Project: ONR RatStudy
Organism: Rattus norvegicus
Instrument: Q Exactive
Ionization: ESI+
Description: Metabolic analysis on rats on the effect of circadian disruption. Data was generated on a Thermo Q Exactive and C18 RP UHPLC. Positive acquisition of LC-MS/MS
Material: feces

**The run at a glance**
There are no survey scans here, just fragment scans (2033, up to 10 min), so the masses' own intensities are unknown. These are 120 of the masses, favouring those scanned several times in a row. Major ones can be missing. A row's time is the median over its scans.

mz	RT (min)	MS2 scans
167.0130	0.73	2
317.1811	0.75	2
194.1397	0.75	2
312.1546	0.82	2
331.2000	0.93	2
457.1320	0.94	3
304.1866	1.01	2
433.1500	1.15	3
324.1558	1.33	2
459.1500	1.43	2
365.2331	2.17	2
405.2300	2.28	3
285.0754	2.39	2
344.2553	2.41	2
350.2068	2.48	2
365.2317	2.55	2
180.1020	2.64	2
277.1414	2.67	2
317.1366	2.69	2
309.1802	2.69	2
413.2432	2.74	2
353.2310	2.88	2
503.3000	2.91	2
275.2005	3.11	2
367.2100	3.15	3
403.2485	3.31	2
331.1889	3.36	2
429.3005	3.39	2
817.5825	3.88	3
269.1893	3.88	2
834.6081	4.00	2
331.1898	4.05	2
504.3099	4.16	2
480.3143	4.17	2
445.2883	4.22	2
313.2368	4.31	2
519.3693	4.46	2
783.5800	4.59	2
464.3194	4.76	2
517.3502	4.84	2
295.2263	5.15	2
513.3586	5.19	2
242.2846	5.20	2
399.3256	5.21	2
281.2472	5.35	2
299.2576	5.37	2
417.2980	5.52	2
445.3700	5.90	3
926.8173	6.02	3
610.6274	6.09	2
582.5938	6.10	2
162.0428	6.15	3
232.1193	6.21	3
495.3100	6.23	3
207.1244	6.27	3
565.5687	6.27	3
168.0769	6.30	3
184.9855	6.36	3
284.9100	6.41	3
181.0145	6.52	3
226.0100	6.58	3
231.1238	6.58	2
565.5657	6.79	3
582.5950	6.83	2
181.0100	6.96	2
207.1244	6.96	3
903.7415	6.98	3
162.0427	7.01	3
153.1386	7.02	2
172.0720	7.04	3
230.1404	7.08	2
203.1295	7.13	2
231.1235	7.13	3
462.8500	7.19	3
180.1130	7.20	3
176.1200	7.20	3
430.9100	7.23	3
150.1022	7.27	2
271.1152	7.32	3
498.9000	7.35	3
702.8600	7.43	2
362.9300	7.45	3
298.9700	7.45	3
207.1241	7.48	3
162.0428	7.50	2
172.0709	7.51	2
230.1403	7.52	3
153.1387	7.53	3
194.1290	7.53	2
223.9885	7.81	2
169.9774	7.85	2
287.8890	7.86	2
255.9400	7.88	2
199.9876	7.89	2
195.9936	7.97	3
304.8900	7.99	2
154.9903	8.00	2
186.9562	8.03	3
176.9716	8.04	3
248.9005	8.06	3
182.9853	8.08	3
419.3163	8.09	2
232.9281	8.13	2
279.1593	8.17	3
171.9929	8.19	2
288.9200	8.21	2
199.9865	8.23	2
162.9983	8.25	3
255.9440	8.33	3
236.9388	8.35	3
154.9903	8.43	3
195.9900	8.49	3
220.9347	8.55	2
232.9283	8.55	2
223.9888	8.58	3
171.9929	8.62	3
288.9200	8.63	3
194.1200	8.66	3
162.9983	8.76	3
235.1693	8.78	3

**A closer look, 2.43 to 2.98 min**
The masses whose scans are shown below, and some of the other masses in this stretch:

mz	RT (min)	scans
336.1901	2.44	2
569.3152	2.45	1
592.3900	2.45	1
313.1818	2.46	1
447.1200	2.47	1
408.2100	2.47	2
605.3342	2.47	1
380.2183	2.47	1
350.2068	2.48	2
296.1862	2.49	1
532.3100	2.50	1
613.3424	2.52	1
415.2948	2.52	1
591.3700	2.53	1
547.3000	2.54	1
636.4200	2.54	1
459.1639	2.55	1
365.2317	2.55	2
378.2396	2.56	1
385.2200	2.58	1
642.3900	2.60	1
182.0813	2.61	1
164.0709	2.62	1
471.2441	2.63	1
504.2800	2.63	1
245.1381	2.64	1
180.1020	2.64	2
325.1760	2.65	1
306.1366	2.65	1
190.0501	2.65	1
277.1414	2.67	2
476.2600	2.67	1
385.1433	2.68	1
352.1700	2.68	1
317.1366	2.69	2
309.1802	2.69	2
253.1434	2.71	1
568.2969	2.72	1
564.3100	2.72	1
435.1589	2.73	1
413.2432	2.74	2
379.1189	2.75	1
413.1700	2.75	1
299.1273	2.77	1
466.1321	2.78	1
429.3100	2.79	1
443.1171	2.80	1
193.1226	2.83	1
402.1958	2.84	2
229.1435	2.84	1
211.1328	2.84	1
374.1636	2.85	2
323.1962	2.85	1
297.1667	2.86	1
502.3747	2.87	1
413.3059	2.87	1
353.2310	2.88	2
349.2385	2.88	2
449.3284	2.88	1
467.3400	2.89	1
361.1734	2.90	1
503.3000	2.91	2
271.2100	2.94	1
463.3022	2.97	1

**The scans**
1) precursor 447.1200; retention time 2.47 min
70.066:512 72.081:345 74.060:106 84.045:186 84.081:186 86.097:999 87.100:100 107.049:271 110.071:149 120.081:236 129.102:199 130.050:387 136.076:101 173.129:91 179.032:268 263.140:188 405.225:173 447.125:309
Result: Fragments with one fitting formula: 136.076 C8H10NO+, 130.050 C5H8NO3+, 120.081 C8H10N+, 110.071 C5H8N3+, 86.097 C5H12N+, 84.081 C5H10N+, 84.045 C4H6NO+, 74.060 C3H8NO+, 72.081 C4H10N+, 70.066 C4H8N+. Formula: undetermined. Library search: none.

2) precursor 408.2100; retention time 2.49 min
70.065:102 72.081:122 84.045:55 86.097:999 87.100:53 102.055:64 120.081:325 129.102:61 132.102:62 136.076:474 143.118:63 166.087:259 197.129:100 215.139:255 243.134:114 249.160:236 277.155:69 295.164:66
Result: Fragments with one fitting formula: 143.118 C7H15N2O+, 120.081 C8H10N+, 102.055 C4H8NO2+, 86.097 C5H12N+, 84.045 C4H6NO+, 72.081 C4H10N+, 70.065 C4H8N+. Formula: undetermined. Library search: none.

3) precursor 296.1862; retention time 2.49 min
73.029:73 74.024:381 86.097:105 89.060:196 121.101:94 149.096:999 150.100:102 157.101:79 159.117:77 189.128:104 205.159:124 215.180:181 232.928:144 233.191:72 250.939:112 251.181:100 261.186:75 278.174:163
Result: Best ion formula, uncertain: C16H26NO4+.
Peaks:
  73.029: C3H5O2+
  74.024: C2H4NO2+
  86.097: C5H12N+
  121.101: C9H13+
  149.096: C10H13O+
  157.101: C12H13+
  159.117: C12H15+
  189.128: C13H17O+
  205.159: C14H21O+ (C2H5NO3 lost)
  278.174: C16H24NO3+ (H2O lost)

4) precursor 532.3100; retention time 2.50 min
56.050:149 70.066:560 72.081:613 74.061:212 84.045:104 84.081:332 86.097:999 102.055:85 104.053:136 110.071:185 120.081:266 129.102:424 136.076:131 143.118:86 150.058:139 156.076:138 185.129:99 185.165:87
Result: Likely formula C25H43N5O6 ([M+Na]+, ion C25H43N5NaO6+).
Peaks:
  56.050: C3H6N+
  70.066: C4H8N+
  72.081: C4H10N+
  74.061: C3H8NO+
  84.045: C4H6NO+
  84.081: C5H10N+
  86.097: C5H12N+
  102.055: C4H8NO2+
  110.071: C5H8N3+
  120.081: C8H10N+
  129.102: C6H13N2O+
  136.076: C8H10NO+
  143.118: C7H15N2O+
  156.076: C6H10N3O2+
  185.129: C9H17N2O2+
  185.165: C10H21N2O+

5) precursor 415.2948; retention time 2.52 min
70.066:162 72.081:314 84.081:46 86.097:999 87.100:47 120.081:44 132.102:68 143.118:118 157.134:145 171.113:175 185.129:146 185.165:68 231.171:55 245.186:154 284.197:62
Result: Likely formula C20H38N4O5 ([M+H]+, ion C20H39N4O5+).
Peaks:
  70.066: C4H8N+
  72.081: C4H10N+
  84.081: C5H10N+
  86.097: C5H12N+
  120.081: C8H10N+
  132.102: C6H14NO2+
  143.118: C7H15N2O+
  157.134: C8H17N2O+
  171.113: C8H15N2O2+
  185.129: C9H17N2O2+
  185.165: C10H21N2O+
  231.171: C11H23N2O3+
  245.186: C12H25N2O3+
  284.197: C14H26N3O3+

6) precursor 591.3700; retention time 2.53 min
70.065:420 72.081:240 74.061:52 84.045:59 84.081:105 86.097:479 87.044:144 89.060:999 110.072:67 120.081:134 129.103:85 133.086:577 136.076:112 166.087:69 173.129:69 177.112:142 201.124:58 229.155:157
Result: Fragments with one fitting formula: 166.087 C9H12NO2+, 129.103 C6H13N2O+, 120.081 C8H10N+, 89.060 C4H9O2+, 87.044 C4H7O2+, 86.097 C5H12N+, 84.081 C5H10N+, 84.045 C4H6NO+, 74.061 C3H8NO+, 72.081 C4H10N+, 70.065 C4H8N+. Formula: undetermined. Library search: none.

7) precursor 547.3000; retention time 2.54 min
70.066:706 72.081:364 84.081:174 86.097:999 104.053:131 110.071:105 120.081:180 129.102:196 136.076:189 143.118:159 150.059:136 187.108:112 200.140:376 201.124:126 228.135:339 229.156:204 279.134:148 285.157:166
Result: Fragments with one fitting formula: 120.081 C8H10N+, 86.097 C5H12N+, 84.081 C5H10N+, 72.081 C4H10N+, 70.066 C4H8N+. Formula: undetermined. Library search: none.

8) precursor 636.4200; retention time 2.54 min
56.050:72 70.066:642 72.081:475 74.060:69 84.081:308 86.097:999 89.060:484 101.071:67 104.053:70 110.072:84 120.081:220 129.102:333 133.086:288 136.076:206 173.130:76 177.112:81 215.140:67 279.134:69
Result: Best ion formula, uncertain: C28H62NO14+.
Peaks:
  89.060: C4H9O2+
  133.086: C6H13O3+
  177.112: C8H17O4+

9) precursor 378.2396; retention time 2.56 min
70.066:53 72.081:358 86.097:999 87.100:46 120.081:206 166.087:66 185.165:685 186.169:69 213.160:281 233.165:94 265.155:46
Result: Likely formula C20H31N3O4 ([M+H]+, ion C20H32N3O4+). Likely class: Polypeptides.
Peaks:
  70.066: C4H8N+
  72.081: C4H10N+
  86.097: C5H12N+
  120.081: C8H10N+
  166.087: C9H12NO2+
  185.165: C10H21N2O+
  213.160: C11H21N2O2+
  233.165: C14H21N2O+
  265.155: C14H21N2O3+
Possible structures for C20H31N3O4 [M+H]+ (probability):
  Ile-Val-Phe, CCC(C)C(N)C(=O)NC(C(=O)NC(Cc1ccccc1)C(=O)O)C(C)C: 0.44
  Leu-Val-Phe, CC(C)CC(N)C(=O)NC(C(=O)NC(Cc1ccccc1)C(=O)O)C(C)C: 0.04
  Val-Ile-Phe, CCC(C)C(NC(=O)C(N)C(C)C)C(=O)NC(Cc1ccccc1)C(=O)O: 0.03
  not listed: 0.49

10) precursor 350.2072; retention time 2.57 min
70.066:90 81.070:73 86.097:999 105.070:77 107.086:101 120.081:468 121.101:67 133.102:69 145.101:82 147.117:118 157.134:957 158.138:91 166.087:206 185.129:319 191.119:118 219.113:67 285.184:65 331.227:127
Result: Likely formula C18H27N3O4 ([M+H]+, ion C18H28N3O4+). Likely class: Polypeptides.
Peaks:
  70.066: C4H8N+
  81.070: C6H9+
  86.097: C5H12N+
  105.070: C8H9+
  107.086: C8H11+
  120.081: C8H10N+
  121.101: C9H13+
  133.102: C10H13+
  145.101: C11H13+
  147.117: C11H15+
  157.134: C8H17N2O+
  166.087: C9H12NO2+
  185.129: C9H17N2O2+
  191.119: C11H15N2O+
  219.113: C12H15N2O2+
Possible structures for C18H27N3O4 [M+H]+ (probability):
  Ala-Ile-Phe, CCC(C)C(NC(=O)C(C)N)C(=O)NC(Cc1ccccc1)C(=O)O: 0.08
  Leu-Ala-Phe, CC(C)CC(N)C(=O)NC(C)C(=O)NC(Cc1ccccc1)C(=O)O: 0.05
  not listed: 0.87

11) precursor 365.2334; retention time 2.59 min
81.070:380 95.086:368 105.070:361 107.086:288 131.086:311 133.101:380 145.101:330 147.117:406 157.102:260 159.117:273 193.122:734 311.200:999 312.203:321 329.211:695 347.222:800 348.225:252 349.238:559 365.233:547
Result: Losses from the precursor: H2O to 347.222, 2 H2O to 329.211. Fragments with one fitting formula: 159.117 C12H15+, 157.102 C12H13+, 147.117 C11H15+, 145.101 C11H13+, 133.101 C10H13+, 131.086 C10H11+, 107.086 C8H11+, 105.070 C8H9+, 95.086 C7H11+, 81.070 C6H9+. Formula: undetermined. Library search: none.

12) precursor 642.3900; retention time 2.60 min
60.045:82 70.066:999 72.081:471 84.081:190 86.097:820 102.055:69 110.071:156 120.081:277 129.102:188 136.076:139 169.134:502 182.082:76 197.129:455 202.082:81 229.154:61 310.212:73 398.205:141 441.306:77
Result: Fragments with one fitting formula: 129.102 C6H13N2O+, 120.081 C8H10N+, 102.055 C4H8NO2+, 86.097 C5H12N+, 84.081 C5H10N+, 72.081 C4H10N+, 70.066 C4H8N+, 60.045 C2H6NO+. Formula: undetermined. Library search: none.

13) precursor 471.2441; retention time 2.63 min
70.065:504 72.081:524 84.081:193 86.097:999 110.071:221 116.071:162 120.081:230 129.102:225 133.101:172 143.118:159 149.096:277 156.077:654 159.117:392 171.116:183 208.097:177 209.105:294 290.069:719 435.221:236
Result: Fragments with one fitting formula: 159.117 C12H15+, 149.096 C10H13O+, 143.118 C7H15N2O+, 133.101 C10H13+, 120.081 C8H10N+, 116.071 C5H10NO2+, 86.097 C5H12N+, 84.081 C5H10N+, 72.081 C4H10N+, 70.065 C4H8N+. Formula: undetermined. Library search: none.

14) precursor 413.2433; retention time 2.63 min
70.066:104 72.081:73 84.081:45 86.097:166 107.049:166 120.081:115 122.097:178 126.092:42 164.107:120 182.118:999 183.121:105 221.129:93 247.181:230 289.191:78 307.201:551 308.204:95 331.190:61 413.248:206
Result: Best ion formula, uncertain: C24H33N2O4+.
Peaks:
  70.066: C4H8N+
  72.081: C4H10N+
  84.081: C5H10N+
  86.097: C5H12N+
  107.049: C7H7O+
  120.081: C8H10N+
  122.097: C8H12N+
  126.092: C7H12NO+
  164.107: C10H14NO+
  182.118: C10H16NO2+
  221.129: C12H17N2O2+
  247.181: C15H23N2O+
  289.191: C17H25N2O2+
  307.201: C17H27N2O3+
  331.190: C20H27O4+ (C4H6N2 lost)
  413.248: precursor

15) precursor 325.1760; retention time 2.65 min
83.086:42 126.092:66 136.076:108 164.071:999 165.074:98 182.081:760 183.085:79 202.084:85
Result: Ion formula C19H26NaO3+; adduct and structure open. Another ion of the same compound would help confirm this. Some main peaks are unassigned, so the spectrum may be mixed.

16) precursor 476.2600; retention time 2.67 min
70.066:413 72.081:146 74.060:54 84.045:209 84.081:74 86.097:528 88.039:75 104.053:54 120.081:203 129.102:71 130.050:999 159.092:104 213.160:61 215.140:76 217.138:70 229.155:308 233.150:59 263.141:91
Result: Fragments with one fitting formula: 159.092 C10H11N2+, 130.050 C5H8NO3+, 120.081 C8H10N+, 88.039 C3H6NO2+, 86.097 C5H12N+, 84.081 C5H10N+, 84.045 C4H6NO+, 74.060 C3H8NO+, 72.081 C4H10N+, 70.066 C4H8N+. Formula: undetermined. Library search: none.

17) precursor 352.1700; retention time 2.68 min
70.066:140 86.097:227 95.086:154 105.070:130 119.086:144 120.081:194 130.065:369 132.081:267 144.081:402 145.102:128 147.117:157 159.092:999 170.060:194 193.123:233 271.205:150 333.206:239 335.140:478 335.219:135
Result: Fragments with one fitting formula: 159.092 C10H11N2+, 147.117 C11H15+, 145.102 C11H13+, 144.081 C10H10N+, 132.081 C9H10N+, 130.065 C9H8N+, 120.081 C8H10N+, 119.086 C9H11+, 105.070 C8H9+, 95.086 C7H11+, 86.097 C5H12N+, 70.066 C4H8N+. Formula: undetermined. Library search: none.

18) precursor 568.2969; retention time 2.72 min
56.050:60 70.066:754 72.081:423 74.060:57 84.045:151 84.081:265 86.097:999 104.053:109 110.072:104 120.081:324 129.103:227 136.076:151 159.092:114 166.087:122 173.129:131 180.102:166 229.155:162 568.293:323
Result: Fragments with one fitting formula: 159.092 C10H11N2+, 129.103 C6H13N2O+, 120.081 C8H10N+, 86.097 C5H12N+, 84.081 C5H10N+, 84.045 C4H6NO+, 74.060 C3H8NO+, 72.081 C4H10N+, 70.066 C4H8N+, 56.050 C3H6N+. Formula: undetermined. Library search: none.

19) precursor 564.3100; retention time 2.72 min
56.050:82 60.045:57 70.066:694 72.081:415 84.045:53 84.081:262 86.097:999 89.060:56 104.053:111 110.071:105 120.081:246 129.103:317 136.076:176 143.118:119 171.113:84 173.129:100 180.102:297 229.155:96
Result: Fragments with one fitting formula: 129.103 C6H13N2O+, 120.081 C8H10N+, 110.071 C5H8N3+, 89.060 C4H9O2+, 86.097 C5H12N+, 84.081 C5H10N+, 84.045 C4H6NO+, 72.081 C4H10N+, 70.066 C4H8N+, 60.045 C2H6NO+, 56.050 C3H6N+. Ranked ion formulas (unconfirmed): C29H46N3O6S+ 0.08. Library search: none.

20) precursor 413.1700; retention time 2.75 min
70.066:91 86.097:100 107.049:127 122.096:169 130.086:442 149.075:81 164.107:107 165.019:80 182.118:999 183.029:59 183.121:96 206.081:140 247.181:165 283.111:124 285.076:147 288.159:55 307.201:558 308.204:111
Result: Fragments with one fitting formula: 164.107 C10H14NO+, 122.096 C8H12N+, 86.097 C5H12N+, 70.066 C4H8N+. Formula: undetermined. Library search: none.

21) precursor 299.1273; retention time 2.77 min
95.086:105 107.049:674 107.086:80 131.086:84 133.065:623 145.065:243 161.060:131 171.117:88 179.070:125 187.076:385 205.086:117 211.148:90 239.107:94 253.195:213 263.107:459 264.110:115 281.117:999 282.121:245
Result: C18H18O4, [M+H]+: Enterolactone or an isomer (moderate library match). c1(O)cccc(CC2COC(=O)C2Cc2cccc(O)c2)c1. Compound class: Furanoid lignans.
Peaks:
  107.049: C7H7O+
  133.065: C9H9O+
  145.065: C10H9O+
  161.060: C10H9O2+
  179.070: C10H11O3+
  187.076: C12H11O2+
  205.086: C12H13O3+ (C6H6O lost)
  239.107: C16H15O2+ (C2H4O2 lost)
  263.107: C18H15O2+ (2 H2O lost)
  281.117: C18H17O3+ (H2O lost)

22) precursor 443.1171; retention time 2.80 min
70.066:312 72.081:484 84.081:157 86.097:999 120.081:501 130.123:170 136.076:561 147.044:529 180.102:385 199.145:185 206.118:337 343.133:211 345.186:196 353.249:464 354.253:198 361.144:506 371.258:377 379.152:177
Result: Fragments with one fitting formula: 130.123 C7H16NO+, 120.081 C8H10N+, 86.097 C5H12N+, 84.081 C5H10N+, 72.081 C4H10N+, 70.066 C4H8N+. Formula: undetermined. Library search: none.

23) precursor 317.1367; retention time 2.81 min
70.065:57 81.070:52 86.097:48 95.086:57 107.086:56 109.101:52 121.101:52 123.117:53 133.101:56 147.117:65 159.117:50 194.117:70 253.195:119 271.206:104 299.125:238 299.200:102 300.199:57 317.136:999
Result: Losses from the precursor: H2O to 299.125. Fragments with one fitting formula: 159.117 C12H15+, 147.117 C11H15+, 133.101 C10H13+, 123.117 C9H15+, 121.101 C9H13+, 109.101 C8H13+, 107.086 C8H11+, 95.086 C7H11+, 86.097 C5H12N+, 81.070 C6H9+, 70.065 C4H8N+. Formula: undetermined. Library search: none.

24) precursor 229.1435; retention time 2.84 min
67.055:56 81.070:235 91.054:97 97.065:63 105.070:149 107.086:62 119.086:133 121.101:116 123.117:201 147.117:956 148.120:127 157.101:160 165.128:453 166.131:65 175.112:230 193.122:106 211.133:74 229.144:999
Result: Level 3: C12H20O4 | [M+H]+ | FA 12:2;O2 or isomer. The places of the oxygens and of any double bond are not determined. Compound class: fatty acid.
Peaks:
  67.055: C5H7+
  81.070: C6H9+
  91.054: C7H7+
  97.065: C6H9O+
  105.070: C8H9+
  107.086: C8H11+
  119.086: C9H11+
  121.101: C9H13+
  123.117: C9H15+
  147.117: C11H15+
  157.101: C12H13+
  165.128: C11H17O+ (CH2O2 + H2O lost)
  175.112: C12H15O+ (3 H2O lost)
  193.122: C12H17O2+ (2 H2O lost)
  229.144: precursor

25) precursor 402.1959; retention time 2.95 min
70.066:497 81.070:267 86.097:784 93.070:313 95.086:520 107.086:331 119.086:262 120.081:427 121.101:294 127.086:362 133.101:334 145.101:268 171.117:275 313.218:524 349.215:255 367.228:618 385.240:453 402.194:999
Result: Fragments with one fitting formula: 171.117 C13H15+, 145.101 C11H13+, 133.101 C10H13+, 121.101 C9H13+, 120.081 C8H10N+, 119.086 C9H11+, 107.086 C8H11+, 95.086 C7H11+, 93.070 C7H9+, 86.097 C5H12N+, 81.070 C6H9+, 70.066 C4H8N+. Formula: undetermined. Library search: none.

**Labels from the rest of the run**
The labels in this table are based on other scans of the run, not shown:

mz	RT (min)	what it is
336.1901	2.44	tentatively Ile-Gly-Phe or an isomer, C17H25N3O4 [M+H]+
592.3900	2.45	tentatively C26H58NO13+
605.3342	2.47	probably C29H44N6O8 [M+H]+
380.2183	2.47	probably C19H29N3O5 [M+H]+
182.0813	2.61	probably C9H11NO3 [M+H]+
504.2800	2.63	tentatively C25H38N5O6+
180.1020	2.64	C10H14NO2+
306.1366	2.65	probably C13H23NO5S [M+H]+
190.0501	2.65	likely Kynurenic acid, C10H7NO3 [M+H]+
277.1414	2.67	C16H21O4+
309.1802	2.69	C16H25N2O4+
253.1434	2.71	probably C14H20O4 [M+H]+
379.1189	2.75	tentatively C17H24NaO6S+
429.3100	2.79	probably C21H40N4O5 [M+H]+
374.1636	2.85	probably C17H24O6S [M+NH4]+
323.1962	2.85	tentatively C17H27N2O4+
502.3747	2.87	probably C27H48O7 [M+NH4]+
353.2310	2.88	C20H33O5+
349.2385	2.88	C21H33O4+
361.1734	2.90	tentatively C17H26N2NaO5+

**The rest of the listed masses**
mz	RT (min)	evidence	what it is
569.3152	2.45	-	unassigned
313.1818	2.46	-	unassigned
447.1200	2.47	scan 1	unassigned
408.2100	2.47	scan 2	unassigned
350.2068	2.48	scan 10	probably C18H27N3O4 [M+H]+
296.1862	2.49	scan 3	tentatively C16H26NO4+
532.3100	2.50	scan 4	probably C25H43N5O6 [M+Na]+
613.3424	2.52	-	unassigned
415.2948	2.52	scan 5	probably C20H38N4O5 [M+H]+
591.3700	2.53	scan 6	unassigned
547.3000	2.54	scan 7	unassigned
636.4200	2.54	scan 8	tentatively C28H62NO14+
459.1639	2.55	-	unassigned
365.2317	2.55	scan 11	unassigned
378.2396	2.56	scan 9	probably C20H31N3O4 [M+H]+
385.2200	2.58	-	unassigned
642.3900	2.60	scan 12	unassigned
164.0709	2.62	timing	probably [M+H-H2O]+ of the molecule that gives 182.0813 (C9H11NO3)
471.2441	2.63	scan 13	unassigned
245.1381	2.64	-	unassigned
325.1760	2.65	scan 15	probably C19H26NaO3+ (the spectrum may be mixed)
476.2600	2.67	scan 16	unassigned
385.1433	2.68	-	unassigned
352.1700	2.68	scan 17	unassigned
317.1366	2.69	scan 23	unassigned
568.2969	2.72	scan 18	unassigned
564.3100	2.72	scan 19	unassigned
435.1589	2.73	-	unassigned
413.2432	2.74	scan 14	tentatively C24H33N2O4+
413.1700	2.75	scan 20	unassigned
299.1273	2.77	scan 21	tentatively Enterolactone or an isomer, C18H18O4 [M+H]+
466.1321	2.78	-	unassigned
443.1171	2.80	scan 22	unassigned
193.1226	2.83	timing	probably [M+H-2H2O]+ of the molecule that gives 229.1435 (tentatively FA 12:2;O2 or an isomer)
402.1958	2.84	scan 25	unassigned
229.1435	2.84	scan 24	tentatively FA 12:2;O2 or an isomer, C12H20O4 [M+H]+
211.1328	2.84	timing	probably [M+H-H2O]+ of the molecule that gives 229.1435 (tentatively FA 12:2;O2 or an isomer)
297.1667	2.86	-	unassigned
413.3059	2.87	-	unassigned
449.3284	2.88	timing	probably [M+H-2H2O]+ of the molecule that gives 502.3747 (C27H48O7)
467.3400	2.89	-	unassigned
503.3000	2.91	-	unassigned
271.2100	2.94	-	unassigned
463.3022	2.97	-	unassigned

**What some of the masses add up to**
- At 2.61 min, 2 masses probably come from one molecule, C9H11NO3: 182.0813 [M+H]+ and 164.0709 [M+H-H2O]+.
- At 2.84 min, 3 masses probably come from one molecule, tentatively FA 12:2;O2 or an isomer (C12H20O4): 229.1435 [M+H]+, 211.1328 [M+H-H2O]+ and 193.1226 [M+H-2H2O]+.
- At 2.87 min, 2 masses probably come from one molecule, C27H48O7: 502.3747 [M+NH4]+ and 449.3284 [M+H-2H2O]+.